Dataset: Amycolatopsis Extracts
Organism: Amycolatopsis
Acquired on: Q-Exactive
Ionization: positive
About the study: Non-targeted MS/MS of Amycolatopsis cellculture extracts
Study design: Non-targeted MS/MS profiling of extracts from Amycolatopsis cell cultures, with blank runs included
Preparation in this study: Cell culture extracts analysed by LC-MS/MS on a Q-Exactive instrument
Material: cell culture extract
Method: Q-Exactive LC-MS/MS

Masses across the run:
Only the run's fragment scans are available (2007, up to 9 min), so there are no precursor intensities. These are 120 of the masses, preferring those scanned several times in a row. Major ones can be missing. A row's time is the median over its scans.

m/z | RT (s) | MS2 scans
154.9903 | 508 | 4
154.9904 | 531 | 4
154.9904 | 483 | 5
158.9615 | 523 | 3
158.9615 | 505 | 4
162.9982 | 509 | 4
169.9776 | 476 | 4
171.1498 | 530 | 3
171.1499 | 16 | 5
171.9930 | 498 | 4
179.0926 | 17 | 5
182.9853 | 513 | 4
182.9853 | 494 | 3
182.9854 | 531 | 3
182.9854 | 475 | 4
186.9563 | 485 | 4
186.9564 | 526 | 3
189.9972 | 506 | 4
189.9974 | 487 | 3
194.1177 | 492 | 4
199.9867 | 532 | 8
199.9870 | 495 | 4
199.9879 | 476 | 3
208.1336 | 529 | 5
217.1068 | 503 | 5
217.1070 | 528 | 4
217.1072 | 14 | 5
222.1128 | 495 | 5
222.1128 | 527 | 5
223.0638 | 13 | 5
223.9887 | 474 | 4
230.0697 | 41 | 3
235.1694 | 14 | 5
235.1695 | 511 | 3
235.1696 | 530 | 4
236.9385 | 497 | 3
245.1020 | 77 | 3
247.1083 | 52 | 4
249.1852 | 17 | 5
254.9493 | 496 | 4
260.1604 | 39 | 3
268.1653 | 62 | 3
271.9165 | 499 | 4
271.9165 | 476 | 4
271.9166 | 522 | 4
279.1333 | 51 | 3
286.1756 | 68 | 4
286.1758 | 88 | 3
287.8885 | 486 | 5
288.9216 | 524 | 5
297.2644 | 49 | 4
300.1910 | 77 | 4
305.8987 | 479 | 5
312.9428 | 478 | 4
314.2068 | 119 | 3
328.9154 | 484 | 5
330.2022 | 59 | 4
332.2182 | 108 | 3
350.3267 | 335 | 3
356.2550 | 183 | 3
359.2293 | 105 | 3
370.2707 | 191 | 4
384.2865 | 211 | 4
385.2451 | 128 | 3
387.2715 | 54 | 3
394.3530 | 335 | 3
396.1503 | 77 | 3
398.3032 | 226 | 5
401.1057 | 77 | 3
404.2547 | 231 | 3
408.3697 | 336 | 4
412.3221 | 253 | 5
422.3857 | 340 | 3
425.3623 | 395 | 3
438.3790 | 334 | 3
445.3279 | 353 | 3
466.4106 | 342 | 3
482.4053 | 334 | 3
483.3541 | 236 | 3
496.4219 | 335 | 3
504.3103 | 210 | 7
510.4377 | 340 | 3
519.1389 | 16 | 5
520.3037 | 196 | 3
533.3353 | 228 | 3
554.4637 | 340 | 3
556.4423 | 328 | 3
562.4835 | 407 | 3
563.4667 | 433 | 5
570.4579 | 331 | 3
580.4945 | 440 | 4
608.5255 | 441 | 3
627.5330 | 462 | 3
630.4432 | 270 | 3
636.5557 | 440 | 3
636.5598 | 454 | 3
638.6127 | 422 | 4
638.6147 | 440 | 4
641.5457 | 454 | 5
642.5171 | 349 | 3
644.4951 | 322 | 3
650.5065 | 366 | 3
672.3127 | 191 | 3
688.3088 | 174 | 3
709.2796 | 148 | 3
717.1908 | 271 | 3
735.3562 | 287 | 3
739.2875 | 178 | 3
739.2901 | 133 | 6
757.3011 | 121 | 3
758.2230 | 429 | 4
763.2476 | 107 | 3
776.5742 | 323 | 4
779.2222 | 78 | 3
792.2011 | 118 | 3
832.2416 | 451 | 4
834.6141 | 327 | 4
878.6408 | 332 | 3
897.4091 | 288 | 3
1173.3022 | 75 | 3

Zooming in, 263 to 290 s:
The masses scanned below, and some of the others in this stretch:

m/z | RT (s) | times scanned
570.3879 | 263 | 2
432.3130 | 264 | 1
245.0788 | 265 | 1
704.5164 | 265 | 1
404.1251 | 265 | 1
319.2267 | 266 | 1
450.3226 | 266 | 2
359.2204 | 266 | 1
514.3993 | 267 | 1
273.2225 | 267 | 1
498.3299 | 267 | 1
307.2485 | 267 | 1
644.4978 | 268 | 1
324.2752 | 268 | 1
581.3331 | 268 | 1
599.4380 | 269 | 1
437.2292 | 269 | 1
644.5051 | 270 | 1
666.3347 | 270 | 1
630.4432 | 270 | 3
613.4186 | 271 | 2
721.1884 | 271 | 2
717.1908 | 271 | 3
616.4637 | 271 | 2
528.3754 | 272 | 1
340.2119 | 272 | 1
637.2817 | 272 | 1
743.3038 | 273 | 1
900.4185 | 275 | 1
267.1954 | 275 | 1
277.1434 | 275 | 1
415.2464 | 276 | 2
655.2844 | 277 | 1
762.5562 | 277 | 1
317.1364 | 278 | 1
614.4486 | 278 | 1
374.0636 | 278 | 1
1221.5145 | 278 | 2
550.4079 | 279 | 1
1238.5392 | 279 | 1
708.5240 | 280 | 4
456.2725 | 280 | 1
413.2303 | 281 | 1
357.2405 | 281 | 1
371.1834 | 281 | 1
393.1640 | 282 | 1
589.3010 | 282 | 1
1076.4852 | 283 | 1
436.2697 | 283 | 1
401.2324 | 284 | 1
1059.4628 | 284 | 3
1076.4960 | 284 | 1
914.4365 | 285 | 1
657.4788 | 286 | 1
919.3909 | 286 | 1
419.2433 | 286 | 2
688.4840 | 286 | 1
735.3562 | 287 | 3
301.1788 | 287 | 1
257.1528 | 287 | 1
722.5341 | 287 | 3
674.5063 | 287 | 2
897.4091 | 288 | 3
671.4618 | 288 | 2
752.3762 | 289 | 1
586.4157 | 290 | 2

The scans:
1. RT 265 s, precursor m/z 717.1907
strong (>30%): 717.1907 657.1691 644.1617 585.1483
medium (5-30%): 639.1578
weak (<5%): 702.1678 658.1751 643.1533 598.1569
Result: Precursor loses C2H4O2 to 657.1691, C5H8O4 to 585.1483. Candidate ion formulas, none certain: C34H34N2NaO14+, score 0.16. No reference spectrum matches.

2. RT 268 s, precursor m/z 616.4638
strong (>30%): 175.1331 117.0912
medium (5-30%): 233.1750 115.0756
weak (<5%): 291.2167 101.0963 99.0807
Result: PPG (10), CC(O)COC(C)COC(C)COC(C)COC(C)COC(C)COC(C)COC(C)COC(C)COC(C)CO or a close isomer (C30H62O11, [M+NH4]+). Confidence 0.95. Class: Organooxygen compounds.
Candidates for C30H62O11 [M+NH4]+, with the chance of each:
- PPG (10), CC(O)COC(C)COC(C)COC(C)COC(C)COC(C)COC(C)COC(C)COC(C)COC(C)CO 48%
- CC(O)COC(C)COC(C)COC(C)COC(C)COCC(C)OCC(C)OCC(C)OCC(C)OCC(C)O 10%
- none of these 42%
Annotated peaks:
- 291.2167 C15H31O5+
- 233.1750 C12H25O4+
- 175.1331 C9H19O3+
- 117.0912 C6H13O2+
- 115.0756 C6H11O2+
- 101.0963 C6H13O+
- 99.0807 C6H11O+

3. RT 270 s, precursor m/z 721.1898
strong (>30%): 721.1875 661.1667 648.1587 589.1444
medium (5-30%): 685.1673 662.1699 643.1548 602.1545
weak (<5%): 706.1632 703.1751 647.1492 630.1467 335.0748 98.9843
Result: Precursor loses 2 H2O to 685.1673, C2H4O2 to 661.1667. Candidate ion formulas, none certain: C38H34NaO13+, score 0.17. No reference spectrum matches.

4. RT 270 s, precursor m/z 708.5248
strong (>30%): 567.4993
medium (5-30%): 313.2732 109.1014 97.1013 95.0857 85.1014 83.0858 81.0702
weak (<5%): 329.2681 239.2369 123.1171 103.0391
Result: Candidate ion formulas, none certain: C37H74NO11+, score 0.56. Top candidate: [M+NH4]+ of C37H70O11. If C37H74NO11+: peaks explained: 567.4993 C35H67O5+, 313.2732 C19H37O3+, 109.1014 C8H13+, 97.1013 C7H13+, 95.0857 C7H11+, 85.1014 C6H13+, 83.0858 C6H11+, 81.0702 C6H9+. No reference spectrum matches.

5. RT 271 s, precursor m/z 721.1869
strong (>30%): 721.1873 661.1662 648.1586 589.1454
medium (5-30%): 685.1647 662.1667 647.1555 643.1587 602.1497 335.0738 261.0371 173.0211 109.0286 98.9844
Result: Precursor loses 2 H2O to 685.1647, C2H4O2 to 661.1662, C5H8O4 to 589.1454. No confident formula. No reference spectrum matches.

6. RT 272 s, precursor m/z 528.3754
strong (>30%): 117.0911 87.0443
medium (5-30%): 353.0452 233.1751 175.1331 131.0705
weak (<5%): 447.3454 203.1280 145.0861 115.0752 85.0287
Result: Ion C25H54NO10+, likely [M+NH4]+ of C25H50O10; structure open. Confidence 0.86.
Annotated peaks:
- 233.1751 C12H25O4+
- 203.1280 C10H19O4+
- 175.1331 C9H19O3+
- 131.0705 C6H11O3+
- 117.0911 C6H13O2+
- 115.0752 C6H11O2+
- 87.0443 C4H7O2+

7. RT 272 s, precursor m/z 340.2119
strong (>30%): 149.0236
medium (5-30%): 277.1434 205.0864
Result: Ion C18H30NO5+, likely [M+NH4]+ of C18H26O5; structure open. Confidence 0.98. Class: Benzene and substituted derivatives.
Annotated peaks:
- 277.1434 C16H21O4+
- 149.0236 C8H5O3+

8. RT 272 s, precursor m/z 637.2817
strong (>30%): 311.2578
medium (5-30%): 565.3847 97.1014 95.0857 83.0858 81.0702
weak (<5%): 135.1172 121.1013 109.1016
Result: Small ions: 97.1014 C7H13+, 95.0857 C7H11+, 83.0858 C6H11+, 81.0702 C6H9+. Candidate ion formulas, none certain: C39H41O8+, score 0.15; C30H46NaO13+, score 0.11. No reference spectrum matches.

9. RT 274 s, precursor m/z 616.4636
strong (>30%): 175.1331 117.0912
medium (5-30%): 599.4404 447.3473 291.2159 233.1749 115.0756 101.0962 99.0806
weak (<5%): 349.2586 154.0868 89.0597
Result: PPG (10), CC(O)COC(C)COC(C)COC(C)COC(C)COC(C)COC(C)COC(C)COC(C)COC(C)CO or a close isomer (C30H62O11, [M+NH4]+). Confidence 0.95.
Candidates for C30H62O11 [M+NH4]+, with the chance of each:
- PPG (10), CC(O)COC(C)COC(C)COC(C)COC(C)COC(C)COC(C)COC(C)COC(C)COC(C)CO 48%
- CC(O)COC(C)COC(C)COC(C)COC(C)COCC(C)OCC(C)OCC(C)OCC(C)OCC(C)O 10%
- none of these 42%
Annotated peaks:
- 599.4404 C30H63O11+ (NH3 lost)
- 291.2159 C15H31O5+
- 233.1749 C12H25O4+
- 175.1331 C9H19O3+
- 117.0912 C6H13O2+
- 115.0756 C6H11O2+
- 101.0962 C6H13O+
- 99.0806 C6H11O+

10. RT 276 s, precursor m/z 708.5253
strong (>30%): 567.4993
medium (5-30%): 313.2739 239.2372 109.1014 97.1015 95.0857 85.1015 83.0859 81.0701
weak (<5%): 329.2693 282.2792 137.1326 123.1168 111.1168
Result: Candidate ion formulas, none certain: C37H74NO11+, score 0.59. Top candidate: [M+NH4]+ of C37H70O11. If C37H74NO11+: peaks explained: 567.4993 C35H67O5+, 313.2739 C19H37O3+, 282.2792 C18H36NO+, 239.2372 C16H31O+, 123.1168 C9H15+, 109.1014 C8H13+, 97.1015 C7H13+, 95.0857 C7H11+, 85.1015 C6H13+, 83.0859 C6H11+, 81.0701 C6H9+. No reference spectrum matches.

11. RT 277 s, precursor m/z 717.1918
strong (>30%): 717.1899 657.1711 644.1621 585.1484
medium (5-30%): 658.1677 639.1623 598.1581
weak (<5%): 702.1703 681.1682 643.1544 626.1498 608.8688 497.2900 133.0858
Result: Precursor loses C2H4O2 to 657.1711, C5H8O4 to 585.1484. No confident formula. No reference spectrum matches.

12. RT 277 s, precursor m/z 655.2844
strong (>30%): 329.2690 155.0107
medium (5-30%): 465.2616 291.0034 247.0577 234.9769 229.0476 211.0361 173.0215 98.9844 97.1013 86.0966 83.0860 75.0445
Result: Small ions: 97.1013 C7H13+, 86.0966 C5H12N+, 83.0860 C6H11+, 75.0445 C3H7O2+. Candidate ion formulas, none certain: C32H44N2NaO11+, score 0.12. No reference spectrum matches.

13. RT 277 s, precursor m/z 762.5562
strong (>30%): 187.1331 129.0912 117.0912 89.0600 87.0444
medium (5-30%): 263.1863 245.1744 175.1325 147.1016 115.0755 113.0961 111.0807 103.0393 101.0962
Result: Small ions: 111.0807 C7H11O+, 103.0393 C4H7O3+, 89.0600 C4H9O2+, 87.0444 C4H7O2+. Often a marker: 89.0600 (polyethylene glycol unit); isomers are possible. No confident formula. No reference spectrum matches.

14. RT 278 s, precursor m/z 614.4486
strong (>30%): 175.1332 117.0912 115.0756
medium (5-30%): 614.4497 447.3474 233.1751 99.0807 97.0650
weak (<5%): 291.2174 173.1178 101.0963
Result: Ion C30H64NO11+, likely [M+NH4]+ of C30H60O11; structure open. Confidence 0.96. Class: Organooxygen compounds.
Candidates for C30H60O11 [M+NH4]+, with the chance of each:
- CC(O)COC(C)COC(C)COC(C)COC(C)COC(C)COC(C)COC(C)COC(C)COCC1CO1 (in silico) 14%
- CC(CO)OCC(C)OCC(C)OCC(C)OCC(C)OCC(C)OCC(C)OCC(C)OCC(C)OCC1CO1 (in silico) 3%
- none of these 83%
Annotated peaks:
- 614.4497 precursor
- 291.2174 C15H31O5+
- 233.1751 C12H25O4+
- 175.1332 C9H19O3+
- 117.0912 C6H13O2+
- 115.0756 C6H11O2+
- 99.0807 C6H11O+
- 97.0650 C6H9O+

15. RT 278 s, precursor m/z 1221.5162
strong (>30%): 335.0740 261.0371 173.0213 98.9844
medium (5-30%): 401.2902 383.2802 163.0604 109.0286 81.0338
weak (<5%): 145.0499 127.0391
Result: Small ions: 109.0286 C6H5O2+, 81.0338 C5H5O+. No confident formula. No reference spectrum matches.

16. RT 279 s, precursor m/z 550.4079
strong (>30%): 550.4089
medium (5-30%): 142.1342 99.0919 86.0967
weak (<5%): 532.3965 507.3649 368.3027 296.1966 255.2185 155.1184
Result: Ion formula probably C32H56NO6+. Another ion of the same compound would help confirm this.

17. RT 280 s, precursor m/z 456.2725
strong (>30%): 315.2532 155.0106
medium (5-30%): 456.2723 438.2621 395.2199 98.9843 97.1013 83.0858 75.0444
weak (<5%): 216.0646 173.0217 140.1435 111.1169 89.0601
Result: Ion C20H43NO8P+, likely [M+H]+ of C20H42NO8P; structure open. Confidence 0.99. Class: Glycerophospholipids.
Annotated peaks:
- 456.2723 precursor
- 438.2621 C20H41NO7P+ (H2O lost)
- 395.2199 C18H36O7P+ (C2H7NO lost)
- 315.2532 C18H35O4+ (C2H8NO4P lost)
- 173.0217 C3H10O6P+
- 155.0106 C3H8O5P+
- 98.9843 H4O4P+
- 97.1013 C7H13+
- 83.0858 C6H11+
- 75.0444 C3H7O2+

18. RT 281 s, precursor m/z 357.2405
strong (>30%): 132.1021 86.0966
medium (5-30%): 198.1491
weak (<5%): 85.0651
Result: Ion C18H33N2O5+, likely [M+H]+ of C18H32N2O5; structure open. Confidence 0.99. Class: Carboxylic acids and derivatives.
Annotated peaks:
- 198.1491 C11H20NO2+ (C7H13NO3 lost)
- 132.1021 C6H14NO2+
- 86.0966 C5H12N+
- 85.0651 C5H9O+

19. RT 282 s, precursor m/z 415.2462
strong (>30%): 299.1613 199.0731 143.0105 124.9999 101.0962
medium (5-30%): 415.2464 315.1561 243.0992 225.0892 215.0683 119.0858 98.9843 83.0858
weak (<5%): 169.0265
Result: C18H39O8P, [M+H]+: CCCCOCCOP(=O)(OCCOCCCC)OCCOCCC(C)O or an isomer (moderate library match).
Annotated peaks:
- 415.2464 precursor
- 315.1561 C12H28O7P+ (C6H12O lost)
- 299.1613 C12H28O6P+ (C6H12O2 lost)
- 243.0992 C8H20O6P+ (C10H20O2 lost)
- 225.0892 C8H18O5P+ (C10H22O3 lost)
- 215.0683 C6H16O6P+
- 199.0731 C6H16O5P+
- 169.0265 C4H10O5P+
- 143.0105 C2H8O5P+
- 124.9999 C2H6O4P+
- 101.0962 C6H13O+
- 98.9843 H4O4P+
- 83.0858 C6H11+

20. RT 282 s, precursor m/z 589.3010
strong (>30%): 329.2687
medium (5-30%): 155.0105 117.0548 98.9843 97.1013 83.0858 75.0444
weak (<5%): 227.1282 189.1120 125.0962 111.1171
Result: Small ions: 117.0548 C5H9O3+, 97.1013 C7H13+, 83.0858 C6H11+, 75.0444 C3H7O2+. Candidate ion formulas, none certain: C30H46NaO10+, score 0.10. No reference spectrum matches.

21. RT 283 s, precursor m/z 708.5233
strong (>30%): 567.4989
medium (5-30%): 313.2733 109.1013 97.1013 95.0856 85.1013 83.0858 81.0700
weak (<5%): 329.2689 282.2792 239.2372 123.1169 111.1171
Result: Composition C37H75NO9P+; not identified further. Confidence 0.96. Class: Glycerophospholipids.
Annotated peaks:
- 567.4989 C35H67O5+ (C2H8NO4P lost)
- 313.2733 C19H37O3+
- 109.1013 C8H13+
- 97.1013 C7H13+
- 95.0856 C7H11+
- 85.1013 C6H13+
- 83.0858 C6H11+
- 81.0700 C6H9+

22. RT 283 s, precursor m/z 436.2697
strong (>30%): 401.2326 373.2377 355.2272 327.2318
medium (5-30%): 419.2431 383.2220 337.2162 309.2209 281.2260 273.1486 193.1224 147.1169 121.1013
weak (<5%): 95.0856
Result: Tentatively CC(C)C1=CC23CCC4C(C)(C(=O)O)CCCC4(C)C2CC1C(C(=O)O)C3C(=O)O or a related isomer (C24H34O6, [M+NH4]+). Confidence 0.51.
Candidates for C24H34O6 [M+NH4]+, with the chance of each:
- CC(C)C1=CC23CCC4C(C)(C(=O)O)CCCC4(C)C2CC1C(C(=O)O)C3C(=O)O 36%
- CC(C)C1=CC23CCC4C(C)(C(=O)O)CCCC4(C)C2CC1C(OC=O)C3C(=O)O 6%
- CC(C)C12C=C3C(CC4C(C)(C(=O)O)CCCC4(C)C3CC1)C(C(=O)O)C2C(=O)O 4%
- none of these 54%
Annotated peaks:
- 419.2431 C24H35O6+ (NH3 lost)
- 401.2326 C24H33O5+ (H2O + NH3 lost)
- 383.2220 C24H31O4+ (2 H2O + NH3 lost)
- 373.2377 C23H33O4+ (CH5NO2 lost)
- 355.2272 C23H31O3+
- 337.2162 C23H29O2+
- 327.2318 C22H31O2+ (C2H7NO4 lost)
- 309.2209 C22H29O+
- 281.2260 C21H29+ (C3H9NO6 lost)
- 273.1486 C17H21O3+ (C7H17NO3 lost)
- 193.1224 C12H17O2+
- 147.1169 C11H15+
- 121.1013 C9H13+
- 95.0856 C7H11+

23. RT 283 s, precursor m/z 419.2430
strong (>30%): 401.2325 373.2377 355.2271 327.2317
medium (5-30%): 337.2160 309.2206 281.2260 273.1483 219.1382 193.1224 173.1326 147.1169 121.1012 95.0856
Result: Comes out with scan 22, and together they fit one molecule, C24H34O6, as [M+NH4]+ there and [M+H]+ here. So this ion is probably C24H35O6+.
Annotated peaks:
- 401.2325 C24H33O5+ (H2O lost)
- 373.2377 C23H33O4+ (CH2O2 lost)
- 355.2271 C23H31O3+ (CH2O2 + H2O lost)
- 337.2160 C23H29O2+
- 327.2317 C22H31O2+ (C2H4O4 lost)
- 309.2206 C22H29O+ (C2H6O5 lost)
- 281.2260 C21H29+ (C3H6O6 lost)
- 273.1483 C17H21O3+ (C7H14O3 lost)
- 219.1382 C14H19O2+
- 193.1224 C12H17O2+
- 173.1326 C13H17+
- 147.1169 C11H15+
- 121.1012 C9H13+
- 95.0856 C7H11+

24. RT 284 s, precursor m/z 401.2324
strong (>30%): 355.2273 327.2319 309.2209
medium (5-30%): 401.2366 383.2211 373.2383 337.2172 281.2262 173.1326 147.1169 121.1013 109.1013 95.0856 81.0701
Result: Appears at about the same time as scan 22, and together they fit one molecule, C24H34O6, as [M+NH4]+ there and [M+H-H2O]+ here. So this ion is probably C24H33O5+.
Annotated peaks:
- 401.2366 precursor
- 383.2211 C24H31O4+ (H2O lost)
- 373.2383 C23H33O4+ (CO lost)
- 355.2273 C23H31O3+ (CH2O2 lost)
- 337.2172 C23H29O2+ (CH2O2 + H2O lost)
- 327.2319 C22H31O2+ (C2H2O3 lost)
- 309.2209 C22H29O+ (C2H4O4 lost)
- 281.2262 C21H29+ (C3H4O5 lost)
- 173.1326 C13H17+
- 147.1169 C11H15+
- 121.1013 C9H13+
- 109.1013 C8H13+
- 95.0856 C7H11+
- 81.0701 C6H9+

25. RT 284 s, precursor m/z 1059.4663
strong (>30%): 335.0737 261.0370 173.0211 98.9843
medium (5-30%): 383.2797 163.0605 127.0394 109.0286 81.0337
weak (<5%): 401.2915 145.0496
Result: Small ions: 127.0394 C6H7O3+, 81.0337 C5H5O+. No confident formula. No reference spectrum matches.

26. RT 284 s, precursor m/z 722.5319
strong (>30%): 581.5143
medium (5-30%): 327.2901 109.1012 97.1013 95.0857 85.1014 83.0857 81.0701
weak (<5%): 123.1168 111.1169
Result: Ion formula probably C38H77NO9P+. Confidence 0.65.
Annotated peaks:
- 581.5143 C36H69O5+ (C2H8NO4P lost)
- 327.2901 C20H39O3+
- 123.1168 C9H15+
- 109.1012 C8H13+
- 97.1013 C7H13+
- 95.0857 C7H11+
- 85.1014 C6H13+
- 83.0857 C6H11+
- 81.0701 C6H9+

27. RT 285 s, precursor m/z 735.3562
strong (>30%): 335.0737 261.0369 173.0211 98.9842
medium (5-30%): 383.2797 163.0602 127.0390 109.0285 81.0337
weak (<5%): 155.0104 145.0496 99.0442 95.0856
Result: Ion formula probably C31H60O17P+. Confidence 0.81.
Annotated peaks:
- 383.2797 C22H39O5+
- 335.0737 C9H20O11P+
- 261.0369 C6H14O9P+
- 173.0211 C3H10O6P+
- 163.0602 C6H11O5+
- 127.0390 C6H7O3+
- 109.0285 C6H5O2+
- 98.9842 H4O4P+
- 95.0856 C7H11+
- 81.0337 C5H5O+

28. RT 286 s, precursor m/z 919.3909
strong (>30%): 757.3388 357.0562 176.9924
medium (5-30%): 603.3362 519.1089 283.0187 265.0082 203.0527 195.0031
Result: Ion formula probably C37H69NaO22P+. Confidence 0.69. Class: Glycerophospholipids.
Candidates for C37H69O22P [M+Na]+, with the chance of each:
- LPIM2(16:0/0:0), CCCCCCCCCCCCCCCC(=O)OCC(O)COP(=O)(O)OC1C(OC2OC(CO)C(O)C(O)C2O)C(O)C(O)C(O)C1OC1OC(CO)C(O)C(O)C1O 25%
- none of these 75%
Annotated peaks:
- 757.3388 C31H59NaO17P+ (C6H10O5 lost)
- 283.0187 C6H13NaO9P+
- 265.0082 C6H11NaO8P+
- 203.0527 C6H12NaO6+
- 195.0031 C3H9NaO6P+
- 176.9924 C3H7NaO5P+

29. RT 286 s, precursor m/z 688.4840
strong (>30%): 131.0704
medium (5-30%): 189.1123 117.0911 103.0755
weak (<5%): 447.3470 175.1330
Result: Ion C33H70NO13+, likely [M+NH4]+ of C33H66O13; structure open. Confidence 0.98.
Candidates for C33H66O13 [M+NH4]+, with the chance of each:
- CC(O)COC(C)COC(C)COC(C)COC(C)COC(C)COC(C)COC(C)COC(C)COC(C)COC(C)C(=O)O (in silico) 12%
- CC(O)COC(C)COC(C)COC(C)COC(C)COC(C)COC(C)COC(C)COC(C)COC(C)COCCC(=O)O 6%
- none of these 82%
Annotated peaks:
- 189.1123 C9H17O4+
- 175.1330 C9H19O3+
- 131.0704 C6H11O3+
- 117.0911 C6H13O2+
- 103.0755 C5H11O2+

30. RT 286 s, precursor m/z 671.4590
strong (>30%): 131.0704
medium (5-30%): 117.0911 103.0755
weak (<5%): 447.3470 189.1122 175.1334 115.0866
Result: Comes out with scan 29, and together they fit one molecule, C33H66O13, as [M+NH4]+ there and [M+H]+ here. The ion is then C33H67O13+.
Annotated peaks:
- 131.0704 C6H11O3+
- 117.0911 C6H13O2+
- 103.0755 C5H11O2+

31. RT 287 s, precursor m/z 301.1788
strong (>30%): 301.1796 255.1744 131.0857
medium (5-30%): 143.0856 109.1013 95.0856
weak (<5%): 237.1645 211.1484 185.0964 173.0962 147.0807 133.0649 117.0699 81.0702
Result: Ion C19H25O3+, likely [M+H]+ of C19H24O3; structure open. Confidence 0.97.
Candidates for C19H24O3 [M+H]+, with the chance of each:
- Angustanoic acid G, CC(=O)c1ccc2c(c1)CCC1C(C)(C(=O)O)CCCC21C 49%
- none of these 51%
Annotated peaks:
- 301.1796 precursor
- 255.1744 C18H23O+ (CH2O2 lost)
- 237.1645 C18H21+ (CH2O2 + H2O lost)
- 211.1484 C16H19+ (C3H6O3 lost)
- 185.0964 C13H13O+ (C6H12O2 lost)
- 173.0962 C12H13O+ (C7H12O2 lost)
- 147.0807 C10H11O+ (C9H14O2 lost)
- 143.0856 C11H11+ (C8H14O3 lost)
- 133.0649 C9H9O+ (C10H16O2 lost)
- 131.0857 C10H11+ (C9H14O3 lost)
- 117.0699 C9H9+ (C10H16O3 lost)
- 109.1013 C8H13+ (C11H12O3 lost)
- 95.0856 C7H11+
- 81.0702 C6H9+

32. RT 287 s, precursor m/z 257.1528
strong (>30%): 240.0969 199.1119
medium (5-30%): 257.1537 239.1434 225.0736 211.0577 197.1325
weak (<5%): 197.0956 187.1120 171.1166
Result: Composition C17H21O2+; not identified further. Confidence 0.99.
Annotated peaks:
- 257.1537 precursor
- 239.1434 C17H19O+ (H2O lost)
- 199.1119 C14H15O+ (C3H6O lost)
- 197.1325 C15H17+ (C2H4O2 lost)
- 197.0956 C14H13O+ (C3H8O lost)
- 187.1120 C13H15O+ (C4H6O lost)

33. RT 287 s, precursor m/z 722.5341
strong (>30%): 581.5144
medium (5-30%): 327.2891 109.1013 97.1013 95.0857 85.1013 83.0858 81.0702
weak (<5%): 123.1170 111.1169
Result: Ion formula probably C38H77NO9P+. Confidence 0.65.
Annotated peaks:
- 581.5144 C36H69O5+ (C2H8NO4P lost)
- 327.2891 C20H39O3+
- 123.1170 C9H15+
- 111.1169 C8H15+
- 109.1013 C8H13+
- 97.1013 C7H13+
- 95.0857 C7H11+
- 85.1013 C6H13+
- 83.0858 C6H11+
- 81.0702 C6H9+

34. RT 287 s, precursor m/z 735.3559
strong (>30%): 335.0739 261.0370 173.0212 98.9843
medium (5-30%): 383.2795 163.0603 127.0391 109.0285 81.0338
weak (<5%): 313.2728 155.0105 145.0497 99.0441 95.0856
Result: Ion formula probably C31H60O17P+. Confidence 0.81. Class: Glycerophospholipids.
Annotated peaks:
- 383.2795 C22H39O5+
- 335.0739 C9H20O11P+
- 261.0370 C6H14O9P+
- 173.0212 C3H10O6P+
- 163.0603 C6H11O5+
- 127.0391 C6H7O3+
- 109.0285 C6H5O2+
- 98.9843 H4O4P+
- 81.0338 C5H5O+

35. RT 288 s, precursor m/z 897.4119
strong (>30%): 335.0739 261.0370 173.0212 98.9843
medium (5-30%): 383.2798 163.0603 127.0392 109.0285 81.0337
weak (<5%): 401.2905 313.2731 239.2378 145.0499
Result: Ion formula probably C37H70O22P+. Confidence 0.61.
Candidates for C37H69O22P [M+H]+, with the chance of each:
- LPIM2(16:0/0:0), CCCCCCCCCCCCCCCC(=O)OCC(O)COP(=O)(O)OC1C(OC2OC(CO)C(O)C(O)C2O)C(O)C(O)C(O)C1OC1OC(CO)C(O)C(O)C1O 37%
- none of these 63%
Annotated peaks:
- 401.2905 C22H41O6+
- 383.2798 C22H39O5+
- 335.0739 C9H20O11P+
- 261.0370 C6H14O9P+
- 239.2378 C16H31O+
- 173.0212 C3H10O6P+
- 163.0603 C6H11O5+
- 127.0392 C6H7O3+
- 109.0285 C6H5O2+
- 98.9843 H4O4P+
- 81.0337 C5H5O+

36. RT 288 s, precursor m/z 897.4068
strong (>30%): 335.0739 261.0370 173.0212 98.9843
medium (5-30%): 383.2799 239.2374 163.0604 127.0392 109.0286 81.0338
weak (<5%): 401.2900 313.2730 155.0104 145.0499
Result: Ion formula probably C37H70O22P+. Confidence 0.61.
Candidates for C37H69O22P [M+H]+, with the chance of each:
- LPIM2(16:0/0:0), CCCCCCCCCCCCCCCC(=O)OCC(O)COP(=O)(O)OC1C(OC2OC(CO)C(O)C(O)C2O)C(O)C(O)C(O)C1OC1OC(CO)C(O)C(O)C1O 37%
- none of these 63%
Annotated peaks:
- 383.2799 C22H39O5+
- 335.0739 C9H20O11P+
- 313.2730 C19H37O3+
- 261.0370 C6H14O9P+
- 239.2374 C16H31O+
- 173.0212 C3H10O6P+
- 163.0604 C6H11O5+
- 127.0392 C6H7O3+
- 109.0286 C6H5O2+
- 98.9843 H4O4P+
- 81.0338 C5H5O+

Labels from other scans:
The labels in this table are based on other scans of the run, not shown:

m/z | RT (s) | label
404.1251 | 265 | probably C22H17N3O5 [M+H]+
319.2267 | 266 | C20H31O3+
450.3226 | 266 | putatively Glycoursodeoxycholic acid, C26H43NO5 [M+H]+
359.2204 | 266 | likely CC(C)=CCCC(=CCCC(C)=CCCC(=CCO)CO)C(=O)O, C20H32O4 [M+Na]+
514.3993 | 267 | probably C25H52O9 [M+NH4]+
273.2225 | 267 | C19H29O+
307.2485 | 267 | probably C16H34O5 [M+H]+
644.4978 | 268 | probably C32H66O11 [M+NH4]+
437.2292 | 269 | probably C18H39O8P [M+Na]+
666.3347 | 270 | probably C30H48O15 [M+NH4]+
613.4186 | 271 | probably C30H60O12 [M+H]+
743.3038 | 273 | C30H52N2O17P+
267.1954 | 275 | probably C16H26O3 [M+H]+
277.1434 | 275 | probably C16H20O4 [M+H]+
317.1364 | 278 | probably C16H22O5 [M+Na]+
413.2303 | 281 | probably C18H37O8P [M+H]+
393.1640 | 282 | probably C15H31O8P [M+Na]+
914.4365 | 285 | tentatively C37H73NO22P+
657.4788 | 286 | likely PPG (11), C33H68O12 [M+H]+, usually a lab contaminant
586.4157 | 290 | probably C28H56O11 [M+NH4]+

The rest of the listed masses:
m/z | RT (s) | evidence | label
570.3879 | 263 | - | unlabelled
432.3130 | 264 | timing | probably [M+H-H2O]+ of the molecule that gives 450.3226 (putatively Glycoursodeoxycholic acid)
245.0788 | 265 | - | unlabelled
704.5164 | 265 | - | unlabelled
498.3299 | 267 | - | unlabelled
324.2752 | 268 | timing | probably [M+NH4]+ of the molecule that gives 307.2485 (C16H34O5)
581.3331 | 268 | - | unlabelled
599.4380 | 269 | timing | probably [M+H]+ of the molecule that gives 616.4637 (PPG (10) or an isomer), usually a lab contaminant
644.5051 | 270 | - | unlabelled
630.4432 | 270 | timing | probably [M+NH4]+ of the molecule that gives 613.4186 (C30H60O12)
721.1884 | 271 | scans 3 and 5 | unlabelled
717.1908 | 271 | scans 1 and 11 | unlabelled
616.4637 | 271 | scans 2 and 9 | PPG (10) or an isomer, C30H62O11 [M+NH4]+, usually a lab contaminant
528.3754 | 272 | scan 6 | probably C25H50O10 [M+NH4]+
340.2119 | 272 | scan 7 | probably C18H26O5 [M+NH4]+
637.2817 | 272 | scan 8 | unlabelled
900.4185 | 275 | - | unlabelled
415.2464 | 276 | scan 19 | tentatively CCCCOCCOP(=O)(OCCOCCCC)OCCOCCC(C)O or an isomer, C18H39O8P [M+H]+, usually a lab contaminant
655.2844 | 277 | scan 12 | unlabelled
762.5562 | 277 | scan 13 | unlabelled
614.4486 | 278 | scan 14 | probably C30H60O11 [M+NH4]+
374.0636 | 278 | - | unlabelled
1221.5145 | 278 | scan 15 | unlabelled
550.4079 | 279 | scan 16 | tentatively C32H56NO6+
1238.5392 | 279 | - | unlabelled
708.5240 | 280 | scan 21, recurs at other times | C37H75NO9P+ (perhaps background, or a peak's tail)
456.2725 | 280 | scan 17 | probably C20H42NO8P [M+H]+
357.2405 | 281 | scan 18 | probably C18H32N2O5 [M+H]+
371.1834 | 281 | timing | probably [M+H]+ of the molecule that gives 393.1640 (C15H31O8P)
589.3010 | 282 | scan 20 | unlabelled
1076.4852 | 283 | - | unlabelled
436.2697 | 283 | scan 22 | tentatively CC(C)C1=CC23CCC4C(C)(C(=O)O)CCCC4(C)C2CC1C(C(=O)O)C3C(=O)O or an isomer, C24H34O6 [M+NH4]+
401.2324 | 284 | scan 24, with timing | probably [M+H-H2O]+ of the molecule that gives 436.2697 (C24H34O6)
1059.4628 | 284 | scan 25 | unlabelled
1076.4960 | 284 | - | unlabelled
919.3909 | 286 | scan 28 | tentatively C37H69NaO22P+
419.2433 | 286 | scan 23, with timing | probably [M+H]+ of the molecule that gives 436.2697 (C24H34O6)
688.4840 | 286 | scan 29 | probably C33H66O13 [M+NH4]+
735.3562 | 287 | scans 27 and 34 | tentatively C31H60O17P+
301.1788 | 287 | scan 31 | probably C19H24O3 [M+H]+
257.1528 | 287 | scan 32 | C17H21O2+
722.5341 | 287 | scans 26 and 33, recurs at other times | tentatively C38H77NO9P+ (perhaps background, or a peak's tail)
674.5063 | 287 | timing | probably [M+NH4]+ of the molecule that gives 657.4788 (likely PPG (11)), usually a lab contaminant
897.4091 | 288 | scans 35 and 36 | tentatively C37H70O22P+
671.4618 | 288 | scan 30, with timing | probably [M+H]+ of the molecule that gives 688.4840 (C33H66O13)
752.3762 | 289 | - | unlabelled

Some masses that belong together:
- At 266 s, 2 masses probably come from one molecule, putatively Glycoursodeoxycholic acid (C26H43NO5): 450.3226 [M+H]+ and 432.3130 [M+H-H2O]+.
- At 267 s, 2 masses probably come from one molecule, C16H34O5: 307.2485 [M+H]+ and 324.2752 [M+NH4]+.
- At 271 s, 2 masses probably come from one molecule, C30H60O12: 613.4186 [M+H]+ and 630.4432 [M+NH4]+.
- At 271 s, 2 masses probably come from one molecule, PPG (10) or an isomer (C30H62O11), usually a lab contaminant: 616.4637 [M+NH4]+ and 599.4380 [M+H]+.
- At 282 s, 2 masses probably come from one molecule, C15H31O8P: 393.1640 [M+Na]+ and 371.1834 [M+H]+.
- At 283 s, 3 masses probably come from one molecule, tentatively CC(C)C1=CC23CCC4C(C)(C(=O)O)CCCC4(C)C2CC1C(C(=O)O)C3C(=O)O or an isomer (C24H34O6): 436.2697 [M+NH4]+, 419.2433 [M+H]+ and 401.2324 [M+H-H2O]+.
- At 286 s, 2 masses probably come from one molecule, likely PPG (11) (C33H68O12), usually a lab contaminant: 657.4788 [M+H]+ and 674.5063 [M+NH4]+.
- At 286 s, 2 masses probably come from one molecule, C33H66O13: 688.4840 [M+NH4]+ and 671.4618 [M+H]+.